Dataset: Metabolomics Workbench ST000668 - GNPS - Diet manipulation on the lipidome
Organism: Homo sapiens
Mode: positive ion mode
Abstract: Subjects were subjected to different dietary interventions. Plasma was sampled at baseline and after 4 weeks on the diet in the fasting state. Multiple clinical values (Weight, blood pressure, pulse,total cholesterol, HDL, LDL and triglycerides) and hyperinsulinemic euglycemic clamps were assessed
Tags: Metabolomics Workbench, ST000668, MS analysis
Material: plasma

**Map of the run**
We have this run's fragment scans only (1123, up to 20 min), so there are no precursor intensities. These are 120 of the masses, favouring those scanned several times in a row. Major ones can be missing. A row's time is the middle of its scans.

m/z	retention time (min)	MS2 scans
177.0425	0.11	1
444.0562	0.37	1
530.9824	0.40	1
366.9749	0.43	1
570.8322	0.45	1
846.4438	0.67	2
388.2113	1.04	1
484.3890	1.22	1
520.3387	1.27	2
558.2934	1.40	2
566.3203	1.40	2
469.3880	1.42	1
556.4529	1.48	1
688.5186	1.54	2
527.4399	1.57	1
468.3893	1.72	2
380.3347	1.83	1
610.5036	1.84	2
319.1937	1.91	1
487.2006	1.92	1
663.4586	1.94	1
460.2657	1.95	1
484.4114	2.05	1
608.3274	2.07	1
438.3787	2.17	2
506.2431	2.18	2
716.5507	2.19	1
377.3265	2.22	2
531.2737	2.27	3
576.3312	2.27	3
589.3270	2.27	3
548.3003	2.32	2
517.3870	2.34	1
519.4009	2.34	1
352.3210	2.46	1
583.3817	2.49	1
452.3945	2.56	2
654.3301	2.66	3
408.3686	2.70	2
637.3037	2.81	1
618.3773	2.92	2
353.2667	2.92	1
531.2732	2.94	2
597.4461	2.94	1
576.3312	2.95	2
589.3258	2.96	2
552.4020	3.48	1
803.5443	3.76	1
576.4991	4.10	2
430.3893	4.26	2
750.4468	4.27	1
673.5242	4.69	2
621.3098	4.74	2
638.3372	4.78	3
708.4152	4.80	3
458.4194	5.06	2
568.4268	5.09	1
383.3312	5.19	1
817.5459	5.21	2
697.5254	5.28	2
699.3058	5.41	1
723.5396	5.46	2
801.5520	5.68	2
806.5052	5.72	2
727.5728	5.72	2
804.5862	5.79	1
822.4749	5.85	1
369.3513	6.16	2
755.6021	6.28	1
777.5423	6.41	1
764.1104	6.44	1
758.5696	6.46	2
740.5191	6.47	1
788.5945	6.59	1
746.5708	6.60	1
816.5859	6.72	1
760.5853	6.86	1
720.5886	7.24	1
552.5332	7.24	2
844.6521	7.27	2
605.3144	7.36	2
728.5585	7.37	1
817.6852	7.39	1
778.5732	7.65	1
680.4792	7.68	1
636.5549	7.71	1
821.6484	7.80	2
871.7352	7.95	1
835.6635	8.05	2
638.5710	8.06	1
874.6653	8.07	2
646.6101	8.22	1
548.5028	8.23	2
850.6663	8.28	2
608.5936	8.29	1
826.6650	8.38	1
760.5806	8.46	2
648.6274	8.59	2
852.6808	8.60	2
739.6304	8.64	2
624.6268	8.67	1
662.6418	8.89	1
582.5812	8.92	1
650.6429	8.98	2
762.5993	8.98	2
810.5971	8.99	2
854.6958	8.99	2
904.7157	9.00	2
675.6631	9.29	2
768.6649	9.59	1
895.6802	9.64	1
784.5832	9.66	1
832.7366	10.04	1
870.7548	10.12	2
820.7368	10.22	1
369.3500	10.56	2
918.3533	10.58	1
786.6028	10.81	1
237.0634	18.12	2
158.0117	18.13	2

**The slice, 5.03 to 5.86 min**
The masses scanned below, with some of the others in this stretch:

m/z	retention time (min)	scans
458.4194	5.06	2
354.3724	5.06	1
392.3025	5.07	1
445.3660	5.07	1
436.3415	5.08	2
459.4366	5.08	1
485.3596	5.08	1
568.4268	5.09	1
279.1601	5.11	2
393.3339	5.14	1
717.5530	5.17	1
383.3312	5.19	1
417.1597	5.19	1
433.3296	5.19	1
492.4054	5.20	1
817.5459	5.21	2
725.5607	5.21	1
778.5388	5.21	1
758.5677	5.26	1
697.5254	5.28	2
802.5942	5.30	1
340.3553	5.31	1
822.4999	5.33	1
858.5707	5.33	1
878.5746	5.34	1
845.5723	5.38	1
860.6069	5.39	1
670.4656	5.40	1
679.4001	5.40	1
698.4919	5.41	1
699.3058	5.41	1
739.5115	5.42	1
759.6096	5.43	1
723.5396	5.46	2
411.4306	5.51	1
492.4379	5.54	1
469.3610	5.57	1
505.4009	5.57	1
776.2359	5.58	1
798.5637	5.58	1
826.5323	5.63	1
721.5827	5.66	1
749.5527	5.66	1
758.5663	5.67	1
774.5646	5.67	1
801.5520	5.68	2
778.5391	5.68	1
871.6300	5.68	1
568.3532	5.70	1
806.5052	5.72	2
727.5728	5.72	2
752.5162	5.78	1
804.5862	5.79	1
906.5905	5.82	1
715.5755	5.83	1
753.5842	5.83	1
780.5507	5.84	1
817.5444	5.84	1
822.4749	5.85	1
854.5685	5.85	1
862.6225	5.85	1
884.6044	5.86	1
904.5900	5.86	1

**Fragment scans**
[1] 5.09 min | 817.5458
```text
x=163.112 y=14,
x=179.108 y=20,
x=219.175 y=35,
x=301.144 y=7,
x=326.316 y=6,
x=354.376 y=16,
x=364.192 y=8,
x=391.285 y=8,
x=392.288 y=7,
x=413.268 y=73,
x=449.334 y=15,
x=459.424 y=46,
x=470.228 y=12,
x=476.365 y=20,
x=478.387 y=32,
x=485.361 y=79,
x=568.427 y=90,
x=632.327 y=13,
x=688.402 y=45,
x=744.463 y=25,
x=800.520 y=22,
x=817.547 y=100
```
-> Neutral losses: NH3 to 800.520.

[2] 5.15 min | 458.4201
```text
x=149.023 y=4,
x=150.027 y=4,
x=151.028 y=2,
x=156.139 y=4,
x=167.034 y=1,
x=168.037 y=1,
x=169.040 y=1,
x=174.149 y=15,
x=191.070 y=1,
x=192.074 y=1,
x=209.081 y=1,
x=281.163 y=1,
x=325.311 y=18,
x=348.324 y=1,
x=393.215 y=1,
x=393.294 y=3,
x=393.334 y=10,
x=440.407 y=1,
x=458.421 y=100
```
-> Best ion formula, uncertain: C27H56NO4+.
Annotated peaks: m/z 156.139 C9H18NO+; m/z 174.149 C9H20NO2+; m/z 325.311 C21H41O2+; m/z 440.407 C27H54NO3+ loss of H2O; m/z 458.421 precursor

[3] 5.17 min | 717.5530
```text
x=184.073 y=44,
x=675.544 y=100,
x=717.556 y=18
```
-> Likely formula C39H77N2O7P ([M+H]+, ion C39H78N2O7P+).
Annotated peaks: m/z 184.073 C5H15NO4P+; m/z 675.544 C37H76N2O6P+ loss of C2H2O; m/z 717.556 precursor

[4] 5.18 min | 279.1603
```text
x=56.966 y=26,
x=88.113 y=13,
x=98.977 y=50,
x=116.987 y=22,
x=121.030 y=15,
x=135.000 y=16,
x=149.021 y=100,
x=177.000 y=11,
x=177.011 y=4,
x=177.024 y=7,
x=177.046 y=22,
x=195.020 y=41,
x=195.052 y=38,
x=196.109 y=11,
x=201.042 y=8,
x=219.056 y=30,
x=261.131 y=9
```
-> The ion is C16H23O4+. Some main peaks are unassigned, so the spectrum may be mixed.

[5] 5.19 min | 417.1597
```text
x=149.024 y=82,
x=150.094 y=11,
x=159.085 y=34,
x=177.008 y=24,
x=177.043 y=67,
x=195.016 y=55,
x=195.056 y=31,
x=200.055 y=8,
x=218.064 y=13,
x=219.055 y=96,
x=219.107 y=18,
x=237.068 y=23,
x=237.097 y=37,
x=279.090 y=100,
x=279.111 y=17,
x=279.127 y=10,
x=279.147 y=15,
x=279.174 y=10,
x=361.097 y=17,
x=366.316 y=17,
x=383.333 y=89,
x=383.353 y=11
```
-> Best ion formula, uncertain: C19H31O6P2+. This scan alone may not settle the call.
Annotated peaks: m/z 149.024 C8H5O3+; m/z 177.008 C2H11O5P2+; m/z 177.043 C3H15O4P2+; m/z 219.055 C5H17O5P2+; m/z 237.068 C12H14O3P+; m/z 279.090 C11H21O4P2+; m/z 279.111 C8H25O6P2+; m/z 279.127 C12H25O3P2+; m/z 361.097 C15H23O6P2+ loss of C4H8
Possible structures for C19H30O6P2 [M+H]+ (probability): CC(C)(C)c1ccc(OP2OCC3(COP(O)OC3)CO2)c(C(C)(C)C)c1, p=0.25; none of these, p=0.75

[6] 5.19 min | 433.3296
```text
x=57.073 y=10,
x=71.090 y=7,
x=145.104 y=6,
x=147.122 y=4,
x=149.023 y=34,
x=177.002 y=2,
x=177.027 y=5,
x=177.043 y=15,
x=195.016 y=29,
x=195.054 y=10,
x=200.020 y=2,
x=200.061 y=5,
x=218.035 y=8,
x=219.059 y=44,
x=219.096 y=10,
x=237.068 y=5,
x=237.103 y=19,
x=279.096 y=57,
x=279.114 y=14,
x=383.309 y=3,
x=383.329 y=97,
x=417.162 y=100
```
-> Best ion formula, uncertain: C27H45O4+. This spectrum alone may not be enough to confirm it. Some main peaks are unassigned, so the spectrum may be mixed.

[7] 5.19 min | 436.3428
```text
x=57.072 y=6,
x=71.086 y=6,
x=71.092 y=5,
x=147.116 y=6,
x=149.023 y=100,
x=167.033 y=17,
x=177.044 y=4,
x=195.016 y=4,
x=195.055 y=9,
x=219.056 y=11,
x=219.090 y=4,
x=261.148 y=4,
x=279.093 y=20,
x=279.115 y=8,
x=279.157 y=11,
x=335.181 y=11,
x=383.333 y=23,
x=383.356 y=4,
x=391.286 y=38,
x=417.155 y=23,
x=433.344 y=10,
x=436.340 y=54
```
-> Best ion formula, uncertain: C26H46NO4+.
Annotated peaks: m/z 71.086 C5H11+; m/z 147.116 C11H15+; m/z 149.023 C8H5O3+; m/z 167.033 C8H7O4+; m/z 279.157 C16H23O4+; m/z 391.286 C24H39O4+ loss of C2H7N; m/z 436.340 precursor

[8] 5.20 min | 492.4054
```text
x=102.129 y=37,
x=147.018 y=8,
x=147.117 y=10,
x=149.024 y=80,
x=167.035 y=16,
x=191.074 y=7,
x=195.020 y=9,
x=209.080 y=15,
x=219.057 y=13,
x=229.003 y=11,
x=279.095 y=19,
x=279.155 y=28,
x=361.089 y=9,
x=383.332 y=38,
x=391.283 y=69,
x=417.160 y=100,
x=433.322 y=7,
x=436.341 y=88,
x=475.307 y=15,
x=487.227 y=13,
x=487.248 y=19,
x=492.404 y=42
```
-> Best ion formula, uncertain: C30H54NO4+. This scan alone may not settle the call.
Annotated peaks: m/z 147.117 C11H15+; m/z 149.024 C8H5O3+; m/z 167.035 C8H7O4+; m/z 209.080 C11H13O4+; m/z 383.332 C27H43O+; m/z 391.283 C24H39O4+; m/z 436.341 C26H46NO4+ loss of C4H8; m/z 492.404 precursor

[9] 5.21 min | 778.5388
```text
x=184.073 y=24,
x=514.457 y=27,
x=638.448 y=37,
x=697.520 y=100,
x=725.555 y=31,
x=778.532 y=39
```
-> Likely formula C44H76NO8P ([M+H]+, ion C44H77NO8P+).
Annotated peaks: m/z 184.073 C5H15NO4P+; m/z 778.532 precursor

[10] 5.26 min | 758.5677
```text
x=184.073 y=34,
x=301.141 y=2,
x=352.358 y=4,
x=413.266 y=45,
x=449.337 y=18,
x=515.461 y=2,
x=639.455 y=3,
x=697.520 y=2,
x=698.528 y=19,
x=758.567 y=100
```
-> Level 3: PC 34:2 | C42H80NO8P | [M+H]+.
Annotated peaks: m/z 184.073 C5H15NO4P+; m/z 352.358 C23H46NO+; m/z 449.337 C24H50O5P+; m/z 515.461 C31H64O3P+; m/z 698.528 C40H75O7P+•; m/z 758.567 precursor

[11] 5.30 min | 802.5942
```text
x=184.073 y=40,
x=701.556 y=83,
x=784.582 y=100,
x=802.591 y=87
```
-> Best ion formula, uncertain: C44H85NO9P+. Likely class: Glycerophospholipids.
Annotated peaks: m/z 184.073 C5H15NO4P+; m/z 784.582 C44H83NO8P+ loss of H2O; m/z 802.591 precursor

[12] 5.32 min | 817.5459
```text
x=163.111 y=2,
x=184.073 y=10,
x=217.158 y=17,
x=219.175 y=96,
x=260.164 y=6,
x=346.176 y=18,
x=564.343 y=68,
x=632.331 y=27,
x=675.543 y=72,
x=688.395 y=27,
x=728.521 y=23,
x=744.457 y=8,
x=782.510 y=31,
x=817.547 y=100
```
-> Likely formula C48H69N3O7 ([M+NH4]+, ion C48H73N4O7+). Likely class: Benzene and substituted derivatives.
Annotated peaks: m/z 217.158 C15H21O+; m/z 219.175 C15H23O+; m/z 260.164 C16H22NO2+; m/z 346.176 C18H24N3O4+; m/z 564.343 C33H46N3O5+; m/z 632.331 C36H46N3O7+; m/z 688.395 C40H54N3O7+; m/z 744.457 C44H62N3O7+ loss of C4H11N; m/z 782.510 C48H68N3O6+ loss of H2O + NH3; m/z 817.547 precursor
Possible structures for C48H69N3O7 [M+NH4]+ (probability): CC(C)(C)c1cc(Cn2c(=O)n(Cc3cc(C(C)(C)C)c(O)c(C(C)(C)C)c3)c(=O)n(C(O)c3cc(C(C)(C)C)c(O)c(C(C)(C)C)c3)c2=O)cc(C(C)(C)C)c1O (in silico), p=0.12; CC(C)(C)c1cc(Cn2c(=O)n(Cc3cc(C(C)(C)C)c(O)c(C(C)(C)C)c3)c(=O)n(Cc3cc(C(C)(C)C)c(O)c(C(C)(C)CO)c3)c2=O)cc(C(C)(C)C)c1O (in silico), p=0.04; none of these, p=0.84

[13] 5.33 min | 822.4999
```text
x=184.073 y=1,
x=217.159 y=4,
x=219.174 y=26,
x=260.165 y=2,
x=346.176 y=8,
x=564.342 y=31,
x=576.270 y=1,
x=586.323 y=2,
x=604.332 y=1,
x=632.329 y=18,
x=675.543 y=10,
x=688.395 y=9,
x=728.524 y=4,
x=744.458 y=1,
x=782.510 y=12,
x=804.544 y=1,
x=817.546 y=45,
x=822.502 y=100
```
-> Best ion formula, uncertain: C48H69N3NaO7+.
Annotated peaks: m/z 217.159 C15H21O+; m/z 219.174 C15H23O+; m/z 260.165 C16H22NO2+; m/z 822.502 precursor
Possible structures for C48H69N3O7 [M+Na]+ (probability): CC(C)(C)c1cc(Cn2c(=O)n(Cc3cc(C(C)(C)C)c(O)c(C(C)(C)C)c3)c(=O)n(C(O)c3cc(C(C)(C)C)c(O)c(C(C)(C)C)c3)c2=O)cc(C(C)(C)C)c1O (in silico), p=0.05; CC(C)(C)c1cc(Cn2c(=O)n(Cc3cc(C(C)(C)C)c(O)c(C(C)(C)C)c3)c(=O)n(Cc3cc(C(C)(C)C)c(O)c(C(C)(C)CO)c3)c2=O)cc(C(C)(C)C)c1O (in silico), p=0.05; CC(C)(C)c1cc(Cn2c(=O)n(Cc3cc(C(C)(C)C)c(O)c(C(C)(C)C)c3)c(=O)n(Cc3cc(C(C)(C)C)c(O)c(C(C)(C)C)c3O)c2=O)cc(C(C)(C)C)c1O (in silico), p=0.03; none of these, p=0.87

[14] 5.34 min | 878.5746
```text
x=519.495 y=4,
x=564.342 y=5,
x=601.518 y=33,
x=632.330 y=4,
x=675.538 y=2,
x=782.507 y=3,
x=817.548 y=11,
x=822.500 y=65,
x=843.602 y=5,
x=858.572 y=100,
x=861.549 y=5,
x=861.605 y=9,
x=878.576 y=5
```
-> Fragments are those of a phosphatidylinositol. Mass fits PI 36:3, C45H81O13P, as [M+NH4]+. Only the total of carbons and double bonds is known.
Annotated peaks: m/z 601.518 C39H69O4+; m/z 817.548 C43H80NO11P+•; m/z 861.549 C45H82O13P+ loss of NH3; m/z 878.576 precursor

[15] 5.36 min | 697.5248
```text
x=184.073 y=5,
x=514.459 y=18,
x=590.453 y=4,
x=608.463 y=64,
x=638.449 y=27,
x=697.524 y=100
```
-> Likely formula C37H75N2O6P ([M+Na]+, ion C37H75N2NaO6P+). Likely class: Sphingolipids.
Annotated peaks: m/z 638.449 C34H66NNaO6P+ loss of C3H9N; m/z 697.524 precursor

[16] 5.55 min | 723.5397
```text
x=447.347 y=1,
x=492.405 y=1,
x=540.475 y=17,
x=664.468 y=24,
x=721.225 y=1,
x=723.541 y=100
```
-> Tentatively the lipid SM 34:2;O2 (C39H77N2O6P, [M+Na]+).
Annotated peaks: m/z 664.468 C36H68NNaO6P+ loss of C3H9N; m/z 723.541 precursor

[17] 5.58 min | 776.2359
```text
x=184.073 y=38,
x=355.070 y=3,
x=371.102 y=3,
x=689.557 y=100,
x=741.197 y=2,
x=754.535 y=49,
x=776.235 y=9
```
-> Reads as siloxane background ion. This scan alone may not settle the call.

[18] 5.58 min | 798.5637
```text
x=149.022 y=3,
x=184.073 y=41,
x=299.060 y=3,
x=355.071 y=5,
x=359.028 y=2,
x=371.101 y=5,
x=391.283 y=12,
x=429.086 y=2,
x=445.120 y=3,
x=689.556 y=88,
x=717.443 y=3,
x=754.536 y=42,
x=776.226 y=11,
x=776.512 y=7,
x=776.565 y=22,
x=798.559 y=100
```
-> Best ion formula, uncertain: C44H81NO9P+.

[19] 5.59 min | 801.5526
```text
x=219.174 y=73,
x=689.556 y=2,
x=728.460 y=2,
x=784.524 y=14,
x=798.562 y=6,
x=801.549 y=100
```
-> [M+NH4]+ of C48H69N3O6; best candidate, uncertain: Irganox 3114, CC(C)(C)c1cc(Cn2c(=O)n(Cc3cc(C(C)(C)C)c(O)c(C(C)(C)C)c3)c(=O)n(Cc3cc(C(C)(C)C)c(O)c(C(C)(C)C)c3)c2=O)cc(C(C)(C)C)c1O. Likely class: Benzene and substituted derivatives.
Annotated peaks: m/z 219.174 C15H23O+; m/z 784.524 C48H70N3O6+ loss of NH3; m/z 801.549 precursor
Possible structures for C48H69N3O6 [M+NH4]+ (probability): Irganox 3114, CC(C)(C)c1cc(Cn2c(=O)n(Cc3cc(C(C)(C)C)c(O)c(C(C)(C)C)c3)c(=O)n(Cc3cc(C(C)(C)C)c(O)c(C(C)(C)C)c3)c2=O)cc(C(C)(C)C)c1O, p=0.64; none of these, p=0.36

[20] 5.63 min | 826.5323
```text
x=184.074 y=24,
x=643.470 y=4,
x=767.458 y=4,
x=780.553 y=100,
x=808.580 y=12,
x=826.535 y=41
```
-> Best ion formula, uncertain: C46H78NNaO8P+. Another ion of the same compound would help confirm this.

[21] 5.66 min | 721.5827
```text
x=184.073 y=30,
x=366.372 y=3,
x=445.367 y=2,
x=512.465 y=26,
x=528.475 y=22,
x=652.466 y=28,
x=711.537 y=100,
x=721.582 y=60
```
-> Best ion formula, uncertain: C39H82N2O7P+. This scan alone may not settle the call.

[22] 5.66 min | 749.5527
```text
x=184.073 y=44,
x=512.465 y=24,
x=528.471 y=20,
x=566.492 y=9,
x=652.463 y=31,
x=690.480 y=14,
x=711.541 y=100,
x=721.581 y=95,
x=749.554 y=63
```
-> Likely formula C41H79N2O6P ([M+Na]+, ion C41H79N2NaO6P+). Likely class: Sphingolipids. This scan alone may not settle the call.
Annotated peaks: m/z 652.463 C35H68NNaO6P+ loss of C6H11N; m/z 690.480 C38H70NNaO6P+ loss of C3H9N; m/z 749.554 precursor

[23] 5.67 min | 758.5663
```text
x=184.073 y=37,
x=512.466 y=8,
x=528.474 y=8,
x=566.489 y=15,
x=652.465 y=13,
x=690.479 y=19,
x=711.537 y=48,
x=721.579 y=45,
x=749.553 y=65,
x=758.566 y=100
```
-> Level 3: PC 34:2 | C42H80NO8P | [M+H]+.
Annotated peaks: m/z 184.073 C5H15NO4P+; m/z 512.466 C31H62NO4+; m/z 566.489 C31H69NO5P+; m/z 711.537 C41H76O7P+ loss of CH5NO; m/z 758.566 precursor

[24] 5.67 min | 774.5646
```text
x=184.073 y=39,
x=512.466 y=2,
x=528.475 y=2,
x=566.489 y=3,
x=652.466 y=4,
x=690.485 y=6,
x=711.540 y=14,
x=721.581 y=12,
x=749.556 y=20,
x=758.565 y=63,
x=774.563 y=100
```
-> Best ion formula, uncertain: C42H81NO9P+.

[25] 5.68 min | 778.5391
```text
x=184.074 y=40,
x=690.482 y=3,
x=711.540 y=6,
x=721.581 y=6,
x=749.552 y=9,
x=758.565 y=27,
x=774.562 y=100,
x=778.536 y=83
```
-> The ion is C44H77NO8P+. Some main peaks are unassigned, so the spectrum may be mixed.

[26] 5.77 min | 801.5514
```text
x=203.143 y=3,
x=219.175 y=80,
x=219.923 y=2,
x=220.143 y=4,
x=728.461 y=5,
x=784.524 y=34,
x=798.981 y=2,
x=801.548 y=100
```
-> [M+NH4]+ of C48H69N3O6; best candidate, uncertain: Irganox 3114, CC(C)(C)c1cc(Cn2c(=O)n(Cc3cc(C(C)(C)C)c(O)c(C(C)(C)C)c3)c(=O)n(Cc3cc(C(C)(C)C)c(O)c(C(C)(C)C)c3)c2=O)cc(C(C)(C)C)c1O. Likely class: Benzene and substituted derivatives.
Annotated peaks: m/z 219.175 C15H23O+; m/z 728.461 C44H62N3O6+ loss of C4H11N; m/z 784.524 C48H70N3O6+ loss of NH3; m/z 801.548 precursor
Possible structures for C48H69N3O6 [M+NH4]+ (probability): Irganox 3114, CC(C)(C)c1cc(Cn2c(=O)n(Cc3cc(C(C)(C)C)c(O)c(C(C)(C)C)c3)c(=O)n(Cc3cc(C(C)(C)C)c(O)c(C(C)(C)C)c3)c2=O)cc(C(C)(C)C)c1O, p=0.66; none of these, p=0.34

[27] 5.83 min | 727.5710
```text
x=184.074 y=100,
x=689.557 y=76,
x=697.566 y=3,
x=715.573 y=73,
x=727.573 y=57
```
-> Elutes with scan 22, and the two masses fit one molecule, C41H79N2O6P, as [M+Na]+ there and [M+H]+ here. [M+H]+ of SM 36:3;O2, C41H79N2O6P (rule-based lipid annotation). Only the total of carbons and double bonds is known.
Annotated peaks: m/z 184.074 C5H15NO4P+; m/z 689.557 C38H78N2O6P+ loss of C3H2; m/z 727.573 precursor

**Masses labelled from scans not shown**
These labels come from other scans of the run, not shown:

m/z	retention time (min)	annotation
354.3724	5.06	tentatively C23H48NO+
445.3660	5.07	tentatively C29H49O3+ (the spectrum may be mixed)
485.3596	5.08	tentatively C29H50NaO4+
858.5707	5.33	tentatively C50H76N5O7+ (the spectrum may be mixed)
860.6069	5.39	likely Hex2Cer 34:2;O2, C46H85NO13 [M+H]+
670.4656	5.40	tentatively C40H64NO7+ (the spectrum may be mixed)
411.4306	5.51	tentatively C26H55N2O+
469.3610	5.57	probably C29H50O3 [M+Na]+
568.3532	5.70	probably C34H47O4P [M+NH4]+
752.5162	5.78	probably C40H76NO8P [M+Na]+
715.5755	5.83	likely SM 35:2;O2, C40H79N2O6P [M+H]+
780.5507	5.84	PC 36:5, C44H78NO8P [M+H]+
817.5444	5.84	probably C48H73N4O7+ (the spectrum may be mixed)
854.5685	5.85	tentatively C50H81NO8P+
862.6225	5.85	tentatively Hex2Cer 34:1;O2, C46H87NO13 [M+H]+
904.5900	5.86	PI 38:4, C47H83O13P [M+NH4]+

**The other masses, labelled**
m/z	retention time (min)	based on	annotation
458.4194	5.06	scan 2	tentatively C27H56NO4+
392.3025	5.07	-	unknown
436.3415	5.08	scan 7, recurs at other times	tentatively C26H46NO4+ (perhaps background, or a peak's tail)
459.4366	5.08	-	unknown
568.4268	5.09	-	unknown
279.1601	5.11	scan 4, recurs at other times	probably C16H23O4+ (the spectrum may be mixed) (perhaps background, or a peak's tail)
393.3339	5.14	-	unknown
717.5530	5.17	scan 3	probably C39H77N2O7P [M+H]+
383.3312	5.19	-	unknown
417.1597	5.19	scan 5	tentatively C19H31O6P2+
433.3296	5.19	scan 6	tentatively C27H45O4+ (the spectrum may be mixed)
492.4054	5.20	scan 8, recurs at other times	tentatively C30H54NO4+ (perhaps background, or a peak's tail)
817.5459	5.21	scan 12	probably C48H69N3O7 [M+NH4]+
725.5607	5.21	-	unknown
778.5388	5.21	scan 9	probably C44H76NO8P [M+H]+
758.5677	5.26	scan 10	PC 34:2, C42H80NO8P [M+H]+
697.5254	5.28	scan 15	probably C37H75N2O6P [M+Na]+
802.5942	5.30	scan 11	tentatively C44H85NO9P+
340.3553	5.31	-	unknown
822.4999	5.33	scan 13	tentatively C48H69N3NaO7+
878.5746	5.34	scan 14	PI 36:3, C45H81O13P [M+NH4]+
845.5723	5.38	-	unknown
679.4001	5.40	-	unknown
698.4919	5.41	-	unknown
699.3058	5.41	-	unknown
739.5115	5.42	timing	probably [M+K]+ of the molecule that gives 723.5396 (tentatively SM 34:2;O2)
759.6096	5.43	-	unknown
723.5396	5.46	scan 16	tentatively SM 34:2;O2, C39H77N2O6P [M+Na]+
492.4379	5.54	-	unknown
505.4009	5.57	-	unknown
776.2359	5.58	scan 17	probably a siloxane background ion
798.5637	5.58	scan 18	tentatively C44H81NO9P+
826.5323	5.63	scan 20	tentatively C46H78NNaO8P+
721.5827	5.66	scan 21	tentatively C39H82N2O7P+
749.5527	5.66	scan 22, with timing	probably [M+Na]+ of the molecule that gives 727.5728 (SM 36:3;O2)
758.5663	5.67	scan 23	PC 34:2, C42H80NO8P [M+H]+
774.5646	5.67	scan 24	tentatively C42H81NO9P+
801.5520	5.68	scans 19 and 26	tentatively Irganox 3114, C48H69N3O6 [M+NH4]+, usually a lab contaminant
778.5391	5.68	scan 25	probably C44H77NO8P+ (the spectrum may be mixed)
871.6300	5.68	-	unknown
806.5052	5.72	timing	probably [M+Na]+ of the molecule that gives 801.5520 (tentatively Irganox 3114), usually a lab contaminant
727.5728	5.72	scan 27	SM 36:3;O2, C41H79N2O6P [M+H]+
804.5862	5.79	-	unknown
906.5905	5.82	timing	probably [M+2Na-H]+ of the molecule that gives 862.6225 (tentatively Hex2Cer 34:1;O2)
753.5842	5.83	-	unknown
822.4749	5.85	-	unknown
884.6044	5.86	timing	probably [M+Na]+ of the molecule that gives 862.6225 (tentatively Hex2Cer 34:1;O2)

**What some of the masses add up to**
- At 5.46 min, 2 masses probably come from one molecule, tentatively SM 34:2;O2 (C39H77N2O6P): 723.5396 [M+Na]+ and 739.5115 [M+K]+.
- At 5.68 min, 2 masses probably come from one molecule, tentatively Irganox 3114 (C48H69N3O6), usually a lab contaminant: 801.5520 [M+NH4]+ and 806.5052 [M+Na]+.
- At 5.72 min, 2 masses probably come from one molecule, SM 36:3;O2 (C41H79N2O6P): 727.5728 [M+H]+ and 749.5527 [M+Na]+.
- At 5.85 min, 3 masses probably come from one molecule, tentatively Hex2Cer 34:1;O2 (C46H87NO13): 862.6225 [M+H]+, 884.6044 [M+Na]+ and 906.5905 [M+2Na-H]+.